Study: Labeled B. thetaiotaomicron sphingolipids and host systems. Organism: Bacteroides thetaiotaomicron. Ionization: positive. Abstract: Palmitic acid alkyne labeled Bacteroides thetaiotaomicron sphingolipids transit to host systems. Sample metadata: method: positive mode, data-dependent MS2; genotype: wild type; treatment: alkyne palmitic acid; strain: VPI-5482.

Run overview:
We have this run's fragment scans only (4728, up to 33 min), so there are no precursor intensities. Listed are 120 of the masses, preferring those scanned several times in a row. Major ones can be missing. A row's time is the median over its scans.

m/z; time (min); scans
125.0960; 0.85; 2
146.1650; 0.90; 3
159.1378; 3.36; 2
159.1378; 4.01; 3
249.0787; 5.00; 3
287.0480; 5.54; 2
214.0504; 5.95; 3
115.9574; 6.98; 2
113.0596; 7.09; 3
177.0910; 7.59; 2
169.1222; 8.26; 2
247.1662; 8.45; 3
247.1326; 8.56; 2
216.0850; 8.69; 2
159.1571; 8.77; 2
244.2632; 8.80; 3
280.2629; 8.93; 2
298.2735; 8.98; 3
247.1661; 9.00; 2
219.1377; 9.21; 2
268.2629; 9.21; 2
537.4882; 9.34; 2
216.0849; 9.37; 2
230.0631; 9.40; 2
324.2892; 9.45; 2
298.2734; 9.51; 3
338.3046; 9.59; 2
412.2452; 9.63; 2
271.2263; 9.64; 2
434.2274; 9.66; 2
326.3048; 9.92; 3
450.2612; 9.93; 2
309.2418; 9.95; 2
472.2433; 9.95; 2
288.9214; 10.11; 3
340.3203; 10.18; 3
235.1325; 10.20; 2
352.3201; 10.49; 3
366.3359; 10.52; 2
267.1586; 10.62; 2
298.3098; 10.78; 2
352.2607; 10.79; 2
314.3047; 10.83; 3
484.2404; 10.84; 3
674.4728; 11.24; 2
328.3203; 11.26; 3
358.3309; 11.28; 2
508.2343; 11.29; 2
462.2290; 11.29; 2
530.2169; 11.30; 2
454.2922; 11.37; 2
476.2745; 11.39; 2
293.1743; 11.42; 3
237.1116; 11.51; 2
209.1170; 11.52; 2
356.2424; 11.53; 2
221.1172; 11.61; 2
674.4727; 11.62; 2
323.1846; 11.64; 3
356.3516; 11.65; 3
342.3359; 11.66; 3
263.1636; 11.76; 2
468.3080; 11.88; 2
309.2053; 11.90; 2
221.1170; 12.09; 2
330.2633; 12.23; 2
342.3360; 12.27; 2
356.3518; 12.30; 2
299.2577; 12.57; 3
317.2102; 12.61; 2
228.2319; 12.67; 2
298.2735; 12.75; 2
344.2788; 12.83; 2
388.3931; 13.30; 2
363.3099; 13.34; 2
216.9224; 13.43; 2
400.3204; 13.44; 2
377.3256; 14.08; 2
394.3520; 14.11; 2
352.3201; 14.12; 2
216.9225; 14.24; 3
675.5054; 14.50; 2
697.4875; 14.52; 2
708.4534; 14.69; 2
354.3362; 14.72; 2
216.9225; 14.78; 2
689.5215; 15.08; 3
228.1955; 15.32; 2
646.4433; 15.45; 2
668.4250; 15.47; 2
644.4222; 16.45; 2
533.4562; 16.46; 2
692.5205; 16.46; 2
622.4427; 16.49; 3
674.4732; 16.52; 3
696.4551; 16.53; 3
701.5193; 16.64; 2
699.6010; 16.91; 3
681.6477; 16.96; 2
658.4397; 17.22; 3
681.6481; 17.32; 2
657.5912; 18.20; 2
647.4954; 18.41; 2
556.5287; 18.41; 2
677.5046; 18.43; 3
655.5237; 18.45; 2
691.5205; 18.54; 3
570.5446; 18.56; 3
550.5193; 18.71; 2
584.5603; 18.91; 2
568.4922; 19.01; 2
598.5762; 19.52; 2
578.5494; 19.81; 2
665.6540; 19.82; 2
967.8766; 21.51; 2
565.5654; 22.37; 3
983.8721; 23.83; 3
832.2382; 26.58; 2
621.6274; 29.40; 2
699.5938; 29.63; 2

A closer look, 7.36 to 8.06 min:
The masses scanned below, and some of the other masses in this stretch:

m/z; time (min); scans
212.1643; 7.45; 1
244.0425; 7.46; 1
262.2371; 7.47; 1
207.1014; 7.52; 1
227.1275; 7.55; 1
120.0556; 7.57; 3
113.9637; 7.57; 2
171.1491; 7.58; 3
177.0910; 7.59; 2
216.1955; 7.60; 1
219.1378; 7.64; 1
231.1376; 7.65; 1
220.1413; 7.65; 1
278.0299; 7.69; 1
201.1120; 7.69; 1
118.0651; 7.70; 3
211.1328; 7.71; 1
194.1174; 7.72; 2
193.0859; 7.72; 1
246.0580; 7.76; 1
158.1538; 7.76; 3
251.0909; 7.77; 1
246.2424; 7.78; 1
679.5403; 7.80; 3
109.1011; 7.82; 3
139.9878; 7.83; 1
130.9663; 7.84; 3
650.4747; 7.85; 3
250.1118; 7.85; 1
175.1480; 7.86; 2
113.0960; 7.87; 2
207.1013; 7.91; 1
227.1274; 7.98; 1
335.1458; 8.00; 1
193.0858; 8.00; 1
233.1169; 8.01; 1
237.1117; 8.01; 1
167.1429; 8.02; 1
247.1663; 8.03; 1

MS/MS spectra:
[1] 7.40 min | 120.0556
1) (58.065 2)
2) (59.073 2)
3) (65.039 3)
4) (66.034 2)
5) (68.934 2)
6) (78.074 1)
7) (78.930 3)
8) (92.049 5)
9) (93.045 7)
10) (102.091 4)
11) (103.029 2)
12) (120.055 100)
C6H6N3+; most likely C6H5N3 as [M+H]+. No structure assigned.

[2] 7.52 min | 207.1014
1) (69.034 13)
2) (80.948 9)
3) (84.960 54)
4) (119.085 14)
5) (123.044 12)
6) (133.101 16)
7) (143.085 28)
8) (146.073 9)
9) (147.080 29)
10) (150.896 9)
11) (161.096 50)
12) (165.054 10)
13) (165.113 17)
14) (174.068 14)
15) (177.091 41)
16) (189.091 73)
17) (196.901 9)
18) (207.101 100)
The ion is C12H15O3+.
Assigned peaks: 69.034: C4H5O+; 119.085: C9H11+; 123.044: C7H7O2+; 133.101: C10H13+; 143.085: C11H11+; 146.073: C10H10O+•; 147.080: C10H11O+; 161.096: C11H13O+; 165.054: C9H9O3+; 174.068: C11H10O2+•; 177.091: C11H13O2+; 189.091: C12H13O2+; 207.101: C12H15O3+ (precursor)

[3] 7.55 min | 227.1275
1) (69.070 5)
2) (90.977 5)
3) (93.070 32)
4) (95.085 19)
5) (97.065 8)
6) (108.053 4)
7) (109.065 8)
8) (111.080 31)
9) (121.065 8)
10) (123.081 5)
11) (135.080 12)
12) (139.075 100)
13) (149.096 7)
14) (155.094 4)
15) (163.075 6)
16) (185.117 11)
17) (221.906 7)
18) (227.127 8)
C12H19O4+; most likely C12H18O4 as [M+H]+. No structure assigned.
Assigned peaks: 69.070: C5H9+; 93.070: C7H9+; 95.085: C7H11+; 97.065: C6H9O+; 109.065: C7H9O+; 111.080: C7H11O+; 121.065: C8H9O+; 123.081: C8H11O+; 135.080: C9H11O+; 139.075: C8H11O2+; 149.096: C10H13O+; 163.075: C10H11O2+; 185.117: C10H17O3+; 227.127: C12H19O4+ (precursor)

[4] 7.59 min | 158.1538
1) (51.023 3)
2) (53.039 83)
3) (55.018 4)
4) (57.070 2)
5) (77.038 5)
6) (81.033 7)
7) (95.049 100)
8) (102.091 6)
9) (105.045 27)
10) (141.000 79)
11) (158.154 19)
Best ion formula, uncertain: C9H20NO+. Some main peaks are unassigned, so the spectrum may be mixed.

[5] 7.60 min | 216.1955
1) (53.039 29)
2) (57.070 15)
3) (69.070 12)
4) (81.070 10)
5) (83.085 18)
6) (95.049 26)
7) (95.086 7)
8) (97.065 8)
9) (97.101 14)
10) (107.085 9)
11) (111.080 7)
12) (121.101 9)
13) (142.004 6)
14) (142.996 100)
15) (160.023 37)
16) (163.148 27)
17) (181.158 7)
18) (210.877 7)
Best ion formula, uncertain: C12H26NO2+.
Assigned peaks: 53.039: C4H5+; 57.070: C4H9+; 69.070: C5H9+; 81.070: C6H9+; 83.085: C6H11+; 95.049: C6H7O+; 95.086: C7H11+; 97.065: C6H9O+; 97.101: C7H13+; 107.085: C8H11+; 111.080: C7H11O+; 121.101: C9H13+; 163.148: C12H19+; 181.158: C12H21O+

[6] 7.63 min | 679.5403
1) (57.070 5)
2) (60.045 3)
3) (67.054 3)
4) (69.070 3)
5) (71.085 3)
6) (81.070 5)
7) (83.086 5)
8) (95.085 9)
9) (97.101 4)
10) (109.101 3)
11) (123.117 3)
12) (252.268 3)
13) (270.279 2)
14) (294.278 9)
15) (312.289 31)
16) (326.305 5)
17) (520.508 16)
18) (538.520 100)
Likely the lipid PE-Cer 34:0;O3 (C36H75N2O7P, [M+H]+).
Assigned peaks: 57.070: C4H9+; 81.070: C6H9+; 83.086: C6H11+; 95.085: C7H11+; 97.101: C7H13+; 312.289: C19H38NO2+; 326.305: C20H40NO2+; 520.508: C34H66NO2+; 538.520: C34H68NO3+

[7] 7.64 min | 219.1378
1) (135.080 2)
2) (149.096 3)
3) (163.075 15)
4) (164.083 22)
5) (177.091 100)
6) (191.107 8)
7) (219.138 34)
The ion is C14H19O2+.
Assigned peaks: 163.075: C10H11O2+; 164.083: C10H12O2+•; 177.091: C11H13O2+; 191.107: C12H15O2+; 219.138: C14H19O2+ (precursor)
Chance of each structure for C14H18O2 [M+H]+: 2,2,7,7-tetramethyl-3,6-dihydrofuro[3,2-g][1]benzofuran, CC1(C)Cc2ccc3c(c2O1)OC(C)(C)C3 (6%); 3,8-dimethyl-2,3,4,7,8,9-hexahydropyrano[2,3-g]chromene, CC1COc2cc3c(cc2C1)OCC(C)C3 (5%); 2,2-dimethyl-7-(2-methylprop-2-enoxy)-3H-1-benzofuran, C=C(C)COc1cccc2c1OC(C)(C)C2 (4%); not listed (85%)

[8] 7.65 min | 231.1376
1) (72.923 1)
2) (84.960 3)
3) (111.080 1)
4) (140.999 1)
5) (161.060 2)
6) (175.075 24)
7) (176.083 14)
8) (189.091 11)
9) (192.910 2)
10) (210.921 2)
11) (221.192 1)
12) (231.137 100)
The ion is C15H19O2+.
Assigned peaks: 111.080: C7H11O+; 161.060: C10H9O2+; 175.075: C11H11O2+; 176.083: C11H12O2+•; 189.091: C12H13O2+; 231.137: C15H19O2+ (precursor)

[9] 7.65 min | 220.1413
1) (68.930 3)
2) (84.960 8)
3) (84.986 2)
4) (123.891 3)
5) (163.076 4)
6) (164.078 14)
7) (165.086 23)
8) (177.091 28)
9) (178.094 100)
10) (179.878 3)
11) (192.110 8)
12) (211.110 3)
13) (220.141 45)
The ion is C14H19O2+. What was isolated is the M+1 isotope of that ion.

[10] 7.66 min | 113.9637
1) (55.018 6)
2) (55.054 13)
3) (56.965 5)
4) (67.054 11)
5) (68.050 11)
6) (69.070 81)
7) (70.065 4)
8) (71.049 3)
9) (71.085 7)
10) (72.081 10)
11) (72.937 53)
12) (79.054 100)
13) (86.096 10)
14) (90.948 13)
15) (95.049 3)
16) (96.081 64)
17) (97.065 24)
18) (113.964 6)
Reads as iron adduct ion (FeC2H4NO+).

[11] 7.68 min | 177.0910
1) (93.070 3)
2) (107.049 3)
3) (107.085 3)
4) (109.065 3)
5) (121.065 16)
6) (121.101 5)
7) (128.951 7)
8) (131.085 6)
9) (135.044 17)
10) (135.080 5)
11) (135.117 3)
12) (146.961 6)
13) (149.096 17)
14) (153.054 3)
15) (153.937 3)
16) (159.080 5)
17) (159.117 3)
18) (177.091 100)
The ion is C11H13O2+.
Assigned peaks: 93.070: C7H9+; 107.049: C7H7O+; 107.085: C8H11+; 109.065: C7H9O+; 121.065: C8H9O+; 121.101: C9H13+; 131.085: C10H11+; 135.044: C8H7O2+; 135.080: C9H11O+; 149.096: C10H13O+; 159.080: C11H11O+; 177.091: C11H13O2+ (precursor)

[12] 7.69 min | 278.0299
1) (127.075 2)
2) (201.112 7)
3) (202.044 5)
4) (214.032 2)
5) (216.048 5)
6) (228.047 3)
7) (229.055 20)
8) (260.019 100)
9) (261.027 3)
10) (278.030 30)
Mass differences fit H2O to 260.019. Formula candidates: C13H12NO2S2+ 0.39; C4H14N3O7P2+ 0.36; C12H8NO7+ 0.19. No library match.

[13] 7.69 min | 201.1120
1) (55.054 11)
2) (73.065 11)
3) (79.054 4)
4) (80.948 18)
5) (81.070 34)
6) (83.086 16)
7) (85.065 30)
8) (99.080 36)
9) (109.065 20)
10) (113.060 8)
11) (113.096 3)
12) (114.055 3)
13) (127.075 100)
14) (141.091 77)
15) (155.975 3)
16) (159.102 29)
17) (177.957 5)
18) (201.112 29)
The ion is C10H17O4+.
Assigned peaks: 55.054: C4H7+; 73.065: C4H9O+; 79.054: C6H7+; 81.070: C6H9+; 83.086: C6H11+; 85.065: C5H9O+; 99.080: C6H11O+; 109.065: C7H9O+; 113.060: C6H9O2+; 127.075: C7H11O2+; 141.091: C8H13O2+; 159.102: C8H15O3+; 201.112: C10H17O4+ (precursor)

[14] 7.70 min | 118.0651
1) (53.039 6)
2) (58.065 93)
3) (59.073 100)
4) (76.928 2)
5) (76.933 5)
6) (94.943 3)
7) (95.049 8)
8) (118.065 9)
The ion is C8H8N+.

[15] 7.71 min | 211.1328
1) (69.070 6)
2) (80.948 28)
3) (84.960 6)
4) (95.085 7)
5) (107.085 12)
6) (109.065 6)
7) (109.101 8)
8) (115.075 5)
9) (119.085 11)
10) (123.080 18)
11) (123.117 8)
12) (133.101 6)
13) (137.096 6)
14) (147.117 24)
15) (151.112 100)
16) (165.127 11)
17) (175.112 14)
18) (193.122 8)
The ion is C12H19O3+.
Assigned peaks: 69.070: C5H9+; 95.085: C7H11+; 107.085: C8H11+; 109.065: C7H9O+; 109.101: C8H13+; 115.075: C6H11O2+; 119.085: C9H11+; 123.080: C8H11O+; 123.117: C9H15+; 133.101: C10H13+; 137.096: C9H13O+; 147.117: C11H15+; 151.112: C10H15O+; 165.127: C11H17O+; 175.112: C12H15O+; 193.122: C12H17O2+

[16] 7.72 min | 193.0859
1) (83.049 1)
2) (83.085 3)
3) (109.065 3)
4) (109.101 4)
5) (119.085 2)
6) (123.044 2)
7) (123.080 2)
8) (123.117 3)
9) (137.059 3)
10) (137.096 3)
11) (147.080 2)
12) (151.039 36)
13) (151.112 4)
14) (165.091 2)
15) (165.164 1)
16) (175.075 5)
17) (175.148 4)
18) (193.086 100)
The ion is C11H13O3+.
Assigned peaks: 109.065: C7H9O+; 109.101: C8H13+; 119.085: C9H11+; 123.044: C7H7O2+; 123.080: C8H11O+; 137.059: C8H9O2+; 137.096: C9H13O+; 147.080: C10H11O+; 151.039: C8H7O3+; 165.091: C10H13O2+; 175.075: C11H11O2+; 193.086: C11H13O3+ (precursor)

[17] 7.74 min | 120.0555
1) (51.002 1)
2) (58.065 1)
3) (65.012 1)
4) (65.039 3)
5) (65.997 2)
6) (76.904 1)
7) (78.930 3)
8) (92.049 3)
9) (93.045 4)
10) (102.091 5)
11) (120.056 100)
C6H6N3+; most likely C6H5N3 as [M+H]+. No structure assigned.

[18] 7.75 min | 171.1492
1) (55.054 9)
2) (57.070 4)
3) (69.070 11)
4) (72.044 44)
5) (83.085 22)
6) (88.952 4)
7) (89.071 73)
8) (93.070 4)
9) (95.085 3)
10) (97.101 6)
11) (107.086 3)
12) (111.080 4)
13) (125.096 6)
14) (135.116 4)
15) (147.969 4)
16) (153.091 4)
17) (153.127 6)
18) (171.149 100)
Tentatively 3-Cyclohexyl-1,1-dimethylurea, CN(C)C(=O)NC1CCCCC1 or a related isomer (C9H18N2O, [M+H]+).
Assigned peaks: 55.054: C4H7+; 57.070: C4H9+; 69.070: C5H9+; 72.044: C3H6NO+; 83.085: C6H11+; 89.071: C3H9N2O+; 93.070: C7H9+; 95.085: C7H11+; 97.101: C7H13+; 107.086: C8H11+; 111.080: C7H11O+; 125.096: C8H13O+; 171.149: C9H19N2O+ (precursor)
Chance of each structure for C9H18N2O [M+H]+: 3-Cyclohexyl-1,1-dimethylurea, CN(C)C(=O)NC1CCCCC1 (30%); not listed (70%)

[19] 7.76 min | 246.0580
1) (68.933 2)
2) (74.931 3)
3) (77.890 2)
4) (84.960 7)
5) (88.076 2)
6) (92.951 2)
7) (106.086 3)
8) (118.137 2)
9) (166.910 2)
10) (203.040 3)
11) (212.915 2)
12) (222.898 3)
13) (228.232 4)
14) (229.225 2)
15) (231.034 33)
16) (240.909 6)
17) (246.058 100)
Low-mass fragments fit 106.086 C4H12NO2+, 88.076 C4H10NO+. Formula candidates: C13H12NO2S+ 0.65. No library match.

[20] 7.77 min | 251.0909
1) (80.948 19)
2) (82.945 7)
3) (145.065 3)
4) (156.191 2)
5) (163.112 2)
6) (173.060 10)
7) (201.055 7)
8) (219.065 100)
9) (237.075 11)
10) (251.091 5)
C13H15O5+; most likely C13H14O5 as [M+H]+. No structure assigned.
Assigned peaks: 173.060: C11H9O2+; 201.055: C12H9O3+; 219.065: C12H11O4+; 237.075: C12H13O5+; 251.091: C13H15O5+ (precursor)

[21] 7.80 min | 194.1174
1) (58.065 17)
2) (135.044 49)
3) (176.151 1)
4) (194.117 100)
Tentatively (4-carboxyphenyl)methyl-trimethylazanium, C[N+](C)(C)Cc1ccc(C(=O)O)cc1 or a related isomer (C11H16NO2, [M]+).
Assigned peaks: 58.065: C3H8N+; 135.044: C8H7O2+; 194.117: C11H16NO2+ (precursor)
Chance of each structure for C11H16NO2 [M]+: (4-carboxyphenyl)methyl-trimethylazanium, C[N+](C)(C)Cc1ccc(C(=O)O)cc1 (35%); (3-carboxyphenyl)methyl-trimethylazanium, C[N+](C)(C)Cc1cccc(C(=O)O)c1 (6%); not listed (59%)

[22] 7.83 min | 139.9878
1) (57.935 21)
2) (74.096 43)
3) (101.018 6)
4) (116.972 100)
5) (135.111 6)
Reads as inorganic or metal-containing ion. This scan alone may not settle the call.

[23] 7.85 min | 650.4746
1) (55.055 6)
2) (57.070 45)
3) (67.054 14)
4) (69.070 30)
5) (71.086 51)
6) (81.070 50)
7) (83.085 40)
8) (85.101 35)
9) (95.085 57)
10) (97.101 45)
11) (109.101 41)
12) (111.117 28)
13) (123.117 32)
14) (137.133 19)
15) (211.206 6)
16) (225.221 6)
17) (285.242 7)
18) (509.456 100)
Lipid: PE 29:0 (C34H68NO8P, [M+H]+).
Assigned peaks: 55.055: C4H7+; 57.070: C4H9+; 67.054: C5H7+; 69.070: C5H9+; 71.086: C5H11+; 81.070: C6H9+; 83.085: C6H11+; 85.101: C6H13+; 95.085: C7H11+; 97.101: C7H13+; 109.101: C8H13+; 111.117: C8H15+; 123.117: C9H15+; 137.133: C10H17+; 211.206: C14H27O+; 225.221: C15H29O+; 285.242: C17H33O3+; 509.456: C32H61O4+

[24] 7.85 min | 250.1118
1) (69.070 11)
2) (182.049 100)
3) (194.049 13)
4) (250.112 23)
Tentatively N-(3-methylbut-2-enyl)-2-methylsulfanyl-7H-purin-6-amine, CSc1nc(NCC=C(C)C)c2[nH]cnc2n1 (C11H15N5S, [M+H]+).
Assigned peaks: 69.070: C5H9+; 182.049: C6H8N5S+; 194.049: C7H8N5S+; 250.112: C11H16N5S+ (precursor)
Chance of each structure for C11H15N5S [M+H]+: N-(3-methylbut-2-enyl)-2-methylsulfanyl-7H-purin-6-amine, CSc1nc(NCC=C(C)C)c2[nH]cnc2n1 (62%); not listed (38%)

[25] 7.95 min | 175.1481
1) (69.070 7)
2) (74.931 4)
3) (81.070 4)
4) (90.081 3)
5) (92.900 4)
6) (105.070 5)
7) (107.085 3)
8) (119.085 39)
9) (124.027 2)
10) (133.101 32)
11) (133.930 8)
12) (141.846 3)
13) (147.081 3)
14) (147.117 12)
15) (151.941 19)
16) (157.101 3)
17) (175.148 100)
The ion is C13H19+.
Assigned peaks: 69.070: C5H9+; 81.070: C6H9+; 105.070: C8H9+; 107.085: C8H11+; 119.085: C9H11+; 133.101: C10H13+; 147.117: C11H15+; 175.148: C13H19+ (precursor)

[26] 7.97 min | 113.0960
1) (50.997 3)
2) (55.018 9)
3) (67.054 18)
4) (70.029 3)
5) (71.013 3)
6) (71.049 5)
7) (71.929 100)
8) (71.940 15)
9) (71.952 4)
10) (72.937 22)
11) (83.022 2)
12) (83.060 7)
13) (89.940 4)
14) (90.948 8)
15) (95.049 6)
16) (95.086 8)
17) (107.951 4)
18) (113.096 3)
C7H13O+; most likely C7H12O as [M+H]+. No structure assigned. Some main peaks are unassigned, so the spectrum may be mixed.

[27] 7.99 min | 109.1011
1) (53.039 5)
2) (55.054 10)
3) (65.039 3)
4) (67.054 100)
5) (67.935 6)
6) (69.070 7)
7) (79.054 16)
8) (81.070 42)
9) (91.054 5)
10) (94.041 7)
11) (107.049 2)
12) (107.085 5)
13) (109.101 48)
The ion is C8H13+.
Assigned peaks: 53.039: C4H5+; 55.054: C4H7+; 67.054: C5H7+; 69.070: C5H9+; 79.054: C6H7+; 81.070: C6H9+; 109.101: C8H13+ (precursor)

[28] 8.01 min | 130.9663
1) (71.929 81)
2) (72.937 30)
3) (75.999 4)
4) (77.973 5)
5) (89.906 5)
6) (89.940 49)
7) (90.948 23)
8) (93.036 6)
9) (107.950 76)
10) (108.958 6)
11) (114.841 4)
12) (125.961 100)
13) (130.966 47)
Reads as inorganic or metal-containing ion.

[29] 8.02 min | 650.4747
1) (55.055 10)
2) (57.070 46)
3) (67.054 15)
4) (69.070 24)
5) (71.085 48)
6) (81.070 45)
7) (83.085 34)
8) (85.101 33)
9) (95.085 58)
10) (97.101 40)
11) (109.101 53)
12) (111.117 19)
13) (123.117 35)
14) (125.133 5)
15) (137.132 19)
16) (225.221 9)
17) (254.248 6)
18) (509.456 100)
Fragments are those of a phosphatidylethanolamine. Mass fits PE 29:0, C34H68NO8P, as [M+H]+. Only the total of carbons and double bonds is known.
Assigned peaks: 55.055: C4H7+; 57.070: C4H9+; 67.054: C5H7+; 69.070: C5H9+; 71.085: C5H11+; 81.070: C6H9+; 83.085: C6H11+; 85.101: C6H13+; 95.085: C7H11+; 97.101: C7H13+; 109.101: C8H13+; 111.117: C8H15+; 123.117: C9H15+; 125.133: C9H17+; 137.132: C10H17+; 225.221: C15H29O+; 254.248: C16H32NO+; 509.456: C32H61O4+

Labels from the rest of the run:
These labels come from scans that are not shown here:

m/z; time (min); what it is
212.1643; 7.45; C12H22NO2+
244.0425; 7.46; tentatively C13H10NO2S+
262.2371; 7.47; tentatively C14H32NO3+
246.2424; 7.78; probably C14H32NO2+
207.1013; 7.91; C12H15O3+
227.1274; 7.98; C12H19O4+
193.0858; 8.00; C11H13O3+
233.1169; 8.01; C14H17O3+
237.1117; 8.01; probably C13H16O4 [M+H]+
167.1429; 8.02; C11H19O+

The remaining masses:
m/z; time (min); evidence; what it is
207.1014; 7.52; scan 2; C12H15O3+
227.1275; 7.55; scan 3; probably C12H18O4 [M+H]+
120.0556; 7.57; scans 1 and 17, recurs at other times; probably C6H5N3 [M+H]+ (perhaps background, or a peak's tail)
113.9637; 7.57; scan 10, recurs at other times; probably an iron adduct ion (perhaps background, or a peak's tail)
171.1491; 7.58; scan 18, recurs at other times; tentatively 3-Cyclohexyl-1,1-dimethylurea or an isomer, C9H18N2O [M+H]+ (perhaps background, or a peak's tail)
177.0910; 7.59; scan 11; C11H13O2+
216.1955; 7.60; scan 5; tentatively C12H26NO2+
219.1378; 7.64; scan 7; C14H19O2+
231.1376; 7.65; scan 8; C15H19O2+
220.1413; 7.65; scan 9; perhaps an isotope peak of C14H19O2+
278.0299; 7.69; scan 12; unknown
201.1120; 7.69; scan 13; C10H17O4+
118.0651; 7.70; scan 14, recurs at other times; probably C8H8N+ (perhaps background, or a peak's tail)
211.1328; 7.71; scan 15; C12H19O3+
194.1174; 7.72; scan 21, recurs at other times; tentatively (4-carboxyphenyl)methyl-trimethylazanium or an isomer, C11H16NO2 [M]+, usually a lab contaminant (perhaps background, or a peak's tail)
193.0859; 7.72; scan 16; C11H13O3+
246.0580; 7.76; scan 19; unknown
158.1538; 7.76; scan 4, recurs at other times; tentatively C9H20NO+ (the spectrum may be mixed) (perhaps background, or a peak's tail)
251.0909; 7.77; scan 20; probably C13H14O5 [M+H]+
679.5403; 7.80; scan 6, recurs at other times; likely PE-Cer 34:0;O3, C36H75N2O7P [M+H]+ (perhaps background, or a peak's tail)
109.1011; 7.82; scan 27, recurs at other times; C8H13+ (perhaps background, or a peak's tail)
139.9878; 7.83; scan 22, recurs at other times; probably an inorganic or metal-containing ion (perhaps background, or a peak's tail)
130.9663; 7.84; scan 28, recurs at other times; probably an inorganic or metal-containing ion (perhaps background, or a peak's tail)
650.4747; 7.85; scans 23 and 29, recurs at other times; PE 29:0, C34H68NO8P [M+H]+ (perhaps background, or a peak's tail)
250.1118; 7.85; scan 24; tentatively N-(3-methylbut-2-enyl)-2-methylsulfanyl-7H-purin-6-amine, C11H15N5S [M+H]+
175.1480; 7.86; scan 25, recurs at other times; C13H19+ (perhaps background, or a peak's tail)
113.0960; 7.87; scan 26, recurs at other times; probably C7H12O [M+H]+ (the spectrum may be mixed) (perhaps background, or a peak's tail)
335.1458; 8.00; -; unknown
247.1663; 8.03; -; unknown